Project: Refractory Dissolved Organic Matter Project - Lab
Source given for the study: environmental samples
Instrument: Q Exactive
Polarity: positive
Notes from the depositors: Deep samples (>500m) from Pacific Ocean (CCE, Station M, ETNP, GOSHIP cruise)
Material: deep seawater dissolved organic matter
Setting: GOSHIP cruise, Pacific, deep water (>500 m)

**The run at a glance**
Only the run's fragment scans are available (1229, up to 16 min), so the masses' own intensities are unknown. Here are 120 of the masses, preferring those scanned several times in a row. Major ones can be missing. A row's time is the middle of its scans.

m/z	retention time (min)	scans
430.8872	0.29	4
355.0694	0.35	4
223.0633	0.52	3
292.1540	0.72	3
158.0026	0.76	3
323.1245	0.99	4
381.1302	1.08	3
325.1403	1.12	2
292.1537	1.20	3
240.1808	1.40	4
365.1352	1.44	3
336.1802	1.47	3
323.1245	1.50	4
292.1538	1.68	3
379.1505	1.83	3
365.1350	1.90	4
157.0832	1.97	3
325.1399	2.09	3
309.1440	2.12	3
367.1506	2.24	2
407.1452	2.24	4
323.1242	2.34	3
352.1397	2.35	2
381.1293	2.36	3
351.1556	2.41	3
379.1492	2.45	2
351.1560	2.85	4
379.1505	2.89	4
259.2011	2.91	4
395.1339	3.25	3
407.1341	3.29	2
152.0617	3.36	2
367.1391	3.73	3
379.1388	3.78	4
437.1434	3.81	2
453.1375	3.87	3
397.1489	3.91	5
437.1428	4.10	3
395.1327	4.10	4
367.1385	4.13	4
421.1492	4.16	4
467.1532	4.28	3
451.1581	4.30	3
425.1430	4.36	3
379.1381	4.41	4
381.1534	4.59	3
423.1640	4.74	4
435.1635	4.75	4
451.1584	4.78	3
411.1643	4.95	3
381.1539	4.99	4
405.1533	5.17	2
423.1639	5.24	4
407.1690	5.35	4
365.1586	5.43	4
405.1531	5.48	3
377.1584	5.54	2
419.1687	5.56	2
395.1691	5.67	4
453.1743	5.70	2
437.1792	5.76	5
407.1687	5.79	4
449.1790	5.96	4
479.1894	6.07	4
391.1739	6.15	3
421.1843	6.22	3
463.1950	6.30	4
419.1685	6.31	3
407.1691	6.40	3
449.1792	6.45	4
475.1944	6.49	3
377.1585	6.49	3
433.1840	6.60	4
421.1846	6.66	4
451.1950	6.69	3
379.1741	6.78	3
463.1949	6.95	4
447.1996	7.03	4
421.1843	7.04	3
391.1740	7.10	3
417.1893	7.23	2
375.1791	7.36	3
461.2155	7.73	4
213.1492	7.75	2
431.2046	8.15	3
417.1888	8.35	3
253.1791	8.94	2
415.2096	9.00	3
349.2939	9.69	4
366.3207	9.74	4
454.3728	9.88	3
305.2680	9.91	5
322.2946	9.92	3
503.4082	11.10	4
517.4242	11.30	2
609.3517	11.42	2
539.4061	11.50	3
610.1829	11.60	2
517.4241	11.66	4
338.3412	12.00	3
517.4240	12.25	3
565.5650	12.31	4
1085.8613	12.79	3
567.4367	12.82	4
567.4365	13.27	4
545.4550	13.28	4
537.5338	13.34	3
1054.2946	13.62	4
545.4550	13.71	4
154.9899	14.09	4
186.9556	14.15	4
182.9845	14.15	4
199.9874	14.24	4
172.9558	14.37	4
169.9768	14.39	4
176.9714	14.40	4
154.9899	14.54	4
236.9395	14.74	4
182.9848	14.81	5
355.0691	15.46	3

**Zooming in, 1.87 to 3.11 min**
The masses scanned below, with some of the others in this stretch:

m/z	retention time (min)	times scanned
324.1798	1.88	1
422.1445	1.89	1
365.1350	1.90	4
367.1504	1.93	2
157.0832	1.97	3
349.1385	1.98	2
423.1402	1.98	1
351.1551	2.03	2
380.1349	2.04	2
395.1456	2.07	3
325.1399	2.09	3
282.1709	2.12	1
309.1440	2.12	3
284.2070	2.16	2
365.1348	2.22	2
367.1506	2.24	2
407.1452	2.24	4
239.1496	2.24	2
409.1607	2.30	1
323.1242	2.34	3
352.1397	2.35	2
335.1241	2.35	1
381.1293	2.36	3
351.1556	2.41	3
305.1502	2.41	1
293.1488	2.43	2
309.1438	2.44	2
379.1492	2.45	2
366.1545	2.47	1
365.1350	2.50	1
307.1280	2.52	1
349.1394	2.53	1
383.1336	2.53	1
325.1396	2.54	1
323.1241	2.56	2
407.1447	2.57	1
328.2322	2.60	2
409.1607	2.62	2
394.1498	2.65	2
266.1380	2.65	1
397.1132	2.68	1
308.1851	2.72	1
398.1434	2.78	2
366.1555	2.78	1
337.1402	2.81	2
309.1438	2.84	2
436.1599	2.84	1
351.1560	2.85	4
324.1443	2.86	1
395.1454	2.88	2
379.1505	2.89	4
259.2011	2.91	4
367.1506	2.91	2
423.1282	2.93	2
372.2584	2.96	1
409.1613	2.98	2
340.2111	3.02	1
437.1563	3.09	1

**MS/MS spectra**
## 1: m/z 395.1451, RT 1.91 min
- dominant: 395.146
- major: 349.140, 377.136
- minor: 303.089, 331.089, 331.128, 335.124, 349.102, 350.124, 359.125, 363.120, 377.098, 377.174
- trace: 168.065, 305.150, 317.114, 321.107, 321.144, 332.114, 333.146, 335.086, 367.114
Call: Reads as metal adduct ion. Estimated probability 0.67.

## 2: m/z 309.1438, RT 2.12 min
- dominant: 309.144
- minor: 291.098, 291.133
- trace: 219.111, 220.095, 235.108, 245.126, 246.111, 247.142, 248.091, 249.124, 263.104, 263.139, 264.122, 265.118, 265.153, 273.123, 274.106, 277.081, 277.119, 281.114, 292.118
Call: The ion is C15H21N2O5+. Estimated probability 1.00.
Peak formulas, by exact mass: 309.144 precursor; 291.133 C15H19N2O4+ (H2O lost); 274.106 C15H16NO4+ (H2O + NH3 lost); 273.123 C15H17N2O3+ (2 H2O lost); 265.153 C14H21N2O3+ (CO2 lost); 264.122 C14H18NO4+ (CH3NO lost); 263.139 C14H19N2O3+ (CH2O2 lost); 248.091 C13H14NO4+ (C2H7NO lost); 247.142 C14H19N2O2+ (CH2O3 lost); 246.111 C14H16NO3+ (CH5NO2 lost); 245.126 C14H17N2O2+ (CH2O2 + H2O lost); 220.095 C12H14NO3+ (C3H7NO2 lost)

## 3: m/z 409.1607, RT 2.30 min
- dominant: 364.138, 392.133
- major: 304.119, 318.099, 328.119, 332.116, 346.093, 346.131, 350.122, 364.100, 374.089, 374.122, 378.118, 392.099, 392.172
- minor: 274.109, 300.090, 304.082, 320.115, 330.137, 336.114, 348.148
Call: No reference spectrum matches. No formula scored well. Neutral losses: NH3 to 392.133, CH5N to 378.118, H2O + NH3 to 374.122, CH3NO to 364.138.

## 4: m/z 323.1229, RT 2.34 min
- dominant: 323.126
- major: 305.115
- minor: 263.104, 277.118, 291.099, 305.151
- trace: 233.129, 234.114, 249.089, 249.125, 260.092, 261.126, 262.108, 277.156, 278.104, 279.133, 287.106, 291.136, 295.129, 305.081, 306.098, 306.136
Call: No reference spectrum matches. No formula scored well. Neutral losses: CO to 295.129, CO2 to 279.133.

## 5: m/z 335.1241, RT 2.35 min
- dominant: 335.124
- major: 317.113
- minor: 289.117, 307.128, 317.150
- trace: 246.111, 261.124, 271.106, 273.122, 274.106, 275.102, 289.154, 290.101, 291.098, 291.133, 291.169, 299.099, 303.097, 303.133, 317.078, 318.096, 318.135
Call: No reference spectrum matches. No formula scored well. Neutral losses: H2O to 317.113, CO to 307.128, CH2O2 to 289.117, C2H4O2 to 275.102.

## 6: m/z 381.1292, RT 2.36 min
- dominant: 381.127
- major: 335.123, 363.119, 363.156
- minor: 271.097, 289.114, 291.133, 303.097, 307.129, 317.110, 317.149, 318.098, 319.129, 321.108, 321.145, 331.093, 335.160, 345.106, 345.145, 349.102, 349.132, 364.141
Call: Reads as metal adduct ion. Estimated probability 0.64.

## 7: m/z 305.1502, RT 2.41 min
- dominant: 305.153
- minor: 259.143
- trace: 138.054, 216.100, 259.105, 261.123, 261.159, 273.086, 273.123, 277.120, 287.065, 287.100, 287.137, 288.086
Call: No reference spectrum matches. No formula scored well. Neutral losses: CH4O to 273.123, CH2O2 to 259.143. By mass alone: 138.054 C7H8NO2+.

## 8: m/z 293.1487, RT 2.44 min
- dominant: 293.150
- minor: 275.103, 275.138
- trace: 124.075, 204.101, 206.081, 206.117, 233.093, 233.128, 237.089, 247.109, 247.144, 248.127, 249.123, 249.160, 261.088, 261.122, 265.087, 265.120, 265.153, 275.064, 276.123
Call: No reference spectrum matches. No formula scored well. Neutral losses: H2O to 275.138, CO to 265.153, CH3NO to 248.127, CH2O2 to 247.144. By mass alone: 124.075 C7H10NO+.

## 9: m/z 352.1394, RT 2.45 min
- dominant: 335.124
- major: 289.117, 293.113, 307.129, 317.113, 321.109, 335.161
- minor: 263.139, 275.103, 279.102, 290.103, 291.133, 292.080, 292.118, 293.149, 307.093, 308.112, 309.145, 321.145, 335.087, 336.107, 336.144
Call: Reads as metal adduct ion. Estimated probability 0.62.

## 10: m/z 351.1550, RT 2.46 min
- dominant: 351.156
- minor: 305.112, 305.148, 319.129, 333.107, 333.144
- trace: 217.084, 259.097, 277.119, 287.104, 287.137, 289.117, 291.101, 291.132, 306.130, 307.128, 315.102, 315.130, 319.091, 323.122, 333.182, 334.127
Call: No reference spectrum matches. No formula scored well. Neutral losses: H2O to 333.144, CH4O to 319.129, CH2O2 to 305.148, C2H6O to 305.112.

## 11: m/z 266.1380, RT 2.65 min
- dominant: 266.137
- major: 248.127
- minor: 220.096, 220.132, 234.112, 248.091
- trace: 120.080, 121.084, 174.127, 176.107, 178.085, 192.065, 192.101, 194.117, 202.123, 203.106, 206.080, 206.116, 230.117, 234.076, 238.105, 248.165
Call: The ion is C14H20NO4+. Estimated probability 1.00.
Peak formulas, by exact mass: 266.137 precursor; 248.127 C14H18NO3+ (H2O lost); 234.112 C13H16NO3+ (CH4O lost); 230.117 C14H16NO2+ (2 H2O lost); 220.132 C13H18NO2+ (CH2O2 lost); 220.096 C12H14NO3+ (C2H6O lost); 206.116 C12H16NO2+ (C2H4O2 lost); 206.080 C11H12NO3+ (C3H8O lost); 203.106 C13H15O2+ (CH5NO2 lost); 202.123 C13H16NO+ (CH2O2 + H2O lost); 194.117 C11H16NO2+ (C3H4O2 lost); 192.101 C11H14NO2+ (C3H6O2 lost); 178.085 C10H12NO2+ (C4H8O2 lost); 174.127 C12H16N+ (C2H4O4 lost); 120.080 C8H10N+

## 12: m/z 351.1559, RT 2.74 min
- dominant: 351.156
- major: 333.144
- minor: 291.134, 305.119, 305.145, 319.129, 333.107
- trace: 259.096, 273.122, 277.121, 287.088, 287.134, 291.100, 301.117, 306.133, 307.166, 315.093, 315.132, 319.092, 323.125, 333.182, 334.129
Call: Tentative composition C20H24NaO4+. A better scan would help confirm this.

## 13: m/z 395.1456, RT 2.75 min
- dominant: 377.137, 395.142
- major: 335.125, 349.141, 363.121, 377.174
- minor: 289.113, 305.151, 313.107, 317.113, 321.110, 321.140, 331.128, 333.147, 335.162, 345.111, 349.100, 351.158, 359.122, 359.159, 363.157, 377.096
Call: Tentative composition C21H24NaO6+. A better scan would help confirm this.

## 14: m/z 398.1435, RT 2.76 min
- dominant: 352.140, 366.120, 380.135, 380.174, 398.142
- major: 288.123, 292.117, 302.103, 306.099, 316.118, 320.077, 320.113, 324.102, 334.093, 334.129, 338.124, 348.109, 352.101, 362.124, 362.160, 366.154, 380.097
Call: Tentative composition C18H24NO9+. The call may need more than this one scan.

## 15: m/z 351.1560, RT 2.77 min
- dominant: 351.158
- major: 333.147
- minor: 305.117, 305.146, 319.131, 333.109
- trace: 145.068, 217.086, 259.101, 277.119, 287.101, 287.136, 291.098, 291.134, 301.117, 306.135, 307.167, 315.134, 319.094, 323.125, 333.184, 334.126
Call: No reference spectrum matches. No formula scored well. Neutral losses: C2H4 to 323.125, 2 H2O to 315.134, C2H4O2 to 291.134.

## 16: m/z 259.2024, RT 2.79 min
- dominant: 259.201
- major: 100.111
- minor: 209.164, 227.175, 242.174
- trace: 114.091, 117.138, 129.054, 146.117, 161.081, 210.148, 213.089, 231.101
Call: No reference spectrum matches. No formula scored well. Neutral losses: NH3 to 242.174, CH4O to 227.175. By mass alone: 146.117 C7H16NO2+, 117.138 C6H17N2+, 114.091 C6H12NO+, 100.111 C6H14N+.

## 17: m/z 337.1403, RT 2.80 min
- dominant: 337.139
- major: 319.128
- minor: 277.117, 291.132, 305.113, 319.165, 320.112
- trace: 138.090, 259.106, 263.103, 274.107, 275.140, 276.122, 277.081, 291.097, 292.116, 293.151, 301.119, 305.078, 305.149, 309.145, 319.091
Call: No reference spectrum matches. No formula scored well. Neutral losses: H2O to 319.128, CH4O to 305.113, 2 H2O to 301.119.

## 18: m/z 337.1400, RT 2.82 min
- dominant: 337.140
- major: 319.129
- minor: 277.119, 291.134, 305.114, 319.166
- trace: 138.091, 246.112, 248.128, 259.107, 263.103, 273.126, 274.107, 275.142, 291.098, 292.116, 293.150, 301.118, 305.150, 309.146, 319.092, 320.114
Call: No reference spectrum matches. Tentative formulas, best first: C14H26O7P+ 0.49; C19H22NaO4+ 0.23. Neutral losses: H2O to 319.129, CH4O to 305.114, CH2O2 to 291.134, C2H4O2 to 277.119. By mass alone: 138.091 C8H12NO+.

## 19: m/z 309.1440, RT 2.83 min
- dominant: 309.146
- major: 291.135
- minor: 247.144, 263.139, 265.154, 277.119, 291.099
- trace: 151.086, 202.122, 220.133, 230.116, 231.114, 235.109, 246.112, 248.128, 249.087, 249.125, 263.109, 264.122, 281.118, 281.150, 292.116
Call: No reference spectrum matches. No formula scored well. Neutral losses: NH3 to 292.116, CO2 to 265.154, CH3NO to 264.122, CH2O2 to 263.139. By mass alone: 151.086 C8H11N2O+.

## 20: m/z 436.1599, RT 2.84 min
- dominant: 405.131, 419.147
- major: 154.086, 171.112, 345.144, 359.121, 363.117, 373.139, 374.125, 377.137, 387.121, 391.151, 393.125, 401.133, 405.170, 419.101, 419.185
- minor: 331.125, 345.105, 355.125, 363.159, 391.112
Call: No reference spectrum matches. No formula scored well. By mass alone: 171.112 C8H15N2O2+, 154.086 C8H12NO2+.

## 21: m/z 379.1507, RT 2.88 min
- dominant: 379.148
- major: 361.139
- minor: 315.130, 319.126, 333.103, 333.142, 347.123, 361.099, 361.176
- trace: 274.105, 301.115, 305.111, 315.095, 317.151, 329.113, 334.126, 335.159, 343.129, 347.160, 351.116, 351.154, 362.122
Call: Tentative composition C21H24NaO5+. A better scan would help confirm this.

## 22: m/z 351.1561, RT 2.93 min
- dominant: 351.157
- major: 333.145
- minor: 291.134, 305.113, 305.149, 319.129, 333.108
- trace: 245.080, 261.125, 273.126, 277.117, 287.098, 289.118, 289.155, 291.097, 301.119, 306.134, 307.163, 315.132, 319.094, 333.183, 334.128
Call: The ion is C20H24NaO4+. A better scan would help confirm this. Estimated probability 0.91.
Peak formulas, by exact mass: 351.157 precursor; 333.145 C20H22NaO3+ (H2O lost); 319.129 C19H20NaO3+ (CH4O lost); 305.149 C19H22NaO2+ (CH2O2 lost); 305.113 C18H18NaO3+ (C2H6O lost); 291.134 C18H20NaO2+ (C2H4O2 lost); 291.097 C17H16NaO3+ (C3H8O lost); 289.155 C19H22NaO+ (CH2O3 lost); 289.118 C18H18NaO2+ (C2H6O2 lost); 273.126 C20H17O+; 245.080 C14H13O4+

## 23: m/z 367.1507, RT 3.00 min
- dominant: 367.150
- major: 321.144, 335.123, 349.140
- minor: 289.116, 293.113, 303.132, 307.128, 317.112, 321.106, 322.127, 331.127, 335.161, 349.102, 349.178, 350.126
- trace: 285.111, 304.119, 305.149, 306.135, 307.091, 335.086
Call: Tentative composition C20H24NaO5+. A better scan would help confirm this. Estimated probability 0.84.
Peak formulas, by exact mass: 367.150 precursor; 349.140 C20H22NaO4+ (H2O lost); 335.123 C19H20NaO4+ (CH4O lost); 321.144 C19H22NaO3+ (CH2O2 lost); 305.149 C19H22NaO2+ (CH2O3 lost); 293.113 C17H18NaO3+ (C3H6O2 lost); 285.111 C17H17O4+ (C3H7NaO lost)

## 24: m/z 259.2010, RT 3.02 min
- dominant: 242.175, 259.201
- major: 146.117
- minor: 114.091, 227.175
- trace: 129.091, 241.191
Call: C13H27N2O3+; most likely C13H26N2O3 as [M+H]+. No structure assigned. Estimated probability 1.00.
Peak formulas, by exact mass: 259.201 precursor; 242.175 C13H24NO3+ (NH3 lost); 227.175 C12H23N2O2+ (CH4O lost); 146.117 C7H16NO2+; 129.091 C7H13O2+; 114.091 C6H12NO+
Possible structures for C13H26N2O3 [M+H]+ (probability): methyl 6-(6-aminohexanoylamino)hexanoate, COC(=O)CCCCCNC(=O)CCCCCN (in silico) (0.21); other (0.79)

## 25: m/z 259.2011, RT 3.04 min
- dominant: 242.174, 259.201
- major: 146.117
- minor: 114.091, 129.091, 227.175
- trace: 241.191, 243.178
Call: C13H27N2O3+; most likely C13H26N2O3 as [M+H]+. No structure assigned. Estimated probability 1.00. Class: Fatty Acyls.
Peak formulas, by exact mass: 259.201 precursor; 242.174 C13H24NO3+ (NH3 lost); 227.175 C12H23N2O2+ (CH4O lost); 146.117 C7H16NO2+; 129.091 C7H13O2+; 114.091 C6H12NO+
Possible structures for C13H26N2O3 [M+H]+ (probability): methyl 6-(6-aminohexanoylamino)hexanoate, COC(=O)CCCCCNC(=O)CCCCCN (in silico) (0.21); other (0.79)

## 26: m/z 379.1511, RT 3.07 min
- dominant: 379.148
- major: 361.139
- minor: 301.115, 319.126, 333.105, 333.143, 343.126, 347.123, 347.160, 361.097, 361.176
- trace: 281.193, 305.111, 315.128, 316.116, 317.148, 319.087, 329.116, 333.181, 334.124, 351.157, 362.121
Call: Tentative composition C21H24NaO5+. A better scan would help confirm this.

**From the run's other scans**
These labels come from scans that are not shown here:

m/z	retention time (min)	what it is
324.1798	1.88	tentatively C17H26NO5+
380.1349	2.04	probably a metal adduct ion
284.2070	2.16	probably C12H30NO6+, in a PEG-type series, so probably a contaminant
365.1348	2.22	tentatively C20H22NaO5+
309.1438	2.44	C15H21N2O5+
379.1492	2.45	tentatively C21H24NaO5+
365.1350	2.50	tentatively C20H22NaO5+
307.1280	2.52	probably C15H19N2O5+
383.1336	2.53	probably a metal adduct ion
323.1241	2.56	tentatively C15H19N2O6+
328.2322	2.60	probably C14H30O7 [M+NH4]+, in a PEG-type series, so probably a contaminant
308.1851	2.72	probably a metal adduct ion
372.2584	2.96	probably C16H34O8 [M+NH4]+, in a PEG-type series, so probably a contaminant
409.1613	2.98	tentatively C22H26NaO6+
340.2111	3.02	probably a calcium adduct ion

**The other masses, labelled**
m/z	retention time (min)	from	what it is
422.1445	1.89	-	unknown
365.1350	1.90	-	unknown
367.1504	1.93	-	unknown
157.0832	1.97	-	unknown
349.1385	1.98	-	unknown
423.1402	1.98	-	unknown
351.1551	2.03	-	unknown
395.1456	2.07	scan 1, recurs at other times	probably a metal adduct ion (perhaps background, or a peak's tail)
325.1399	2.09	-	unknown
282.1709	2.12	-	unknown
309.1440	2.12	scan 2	C15H21N2O5+
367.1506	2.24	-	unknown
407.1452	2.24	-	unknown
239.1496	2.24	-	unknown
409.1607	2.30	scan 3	unknown
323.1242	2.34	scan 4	unknown
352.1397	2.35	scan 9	probably a metal adduct ion
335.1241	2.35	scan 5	unknown
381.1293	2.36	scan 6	probably a metal adduct ion
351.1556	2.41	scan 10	unknown
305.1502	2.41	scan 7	unknown
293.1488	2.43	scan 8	unknown
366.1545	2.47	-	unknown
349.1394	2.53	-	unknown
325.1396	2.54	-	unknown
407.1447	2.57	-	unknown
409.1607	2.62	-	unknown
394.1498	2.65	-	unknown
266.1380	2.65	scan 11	C14H20NO4+
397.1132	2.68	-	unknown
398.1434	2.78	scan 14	tentatively C18H24NO9+
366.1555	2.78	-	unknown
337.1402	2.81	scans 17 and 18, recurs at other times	unknown (perhaps background, or a peak's tail)
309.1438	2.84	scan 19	unknown
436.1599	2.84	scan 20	unknown
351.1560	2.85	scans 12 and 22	tentatively C20H24NaO4+
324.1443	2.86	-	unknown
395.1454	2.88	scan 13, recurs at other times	tentatively C21H24NaO6+ (perhaps background, or a peak's tail)
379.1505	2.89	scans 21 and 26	tentatively C21H24NaO5+
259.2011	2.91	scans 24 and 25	probably C13H26N2O3 [M+H]+
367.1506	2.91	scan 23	tentatively C20H24NaO5+
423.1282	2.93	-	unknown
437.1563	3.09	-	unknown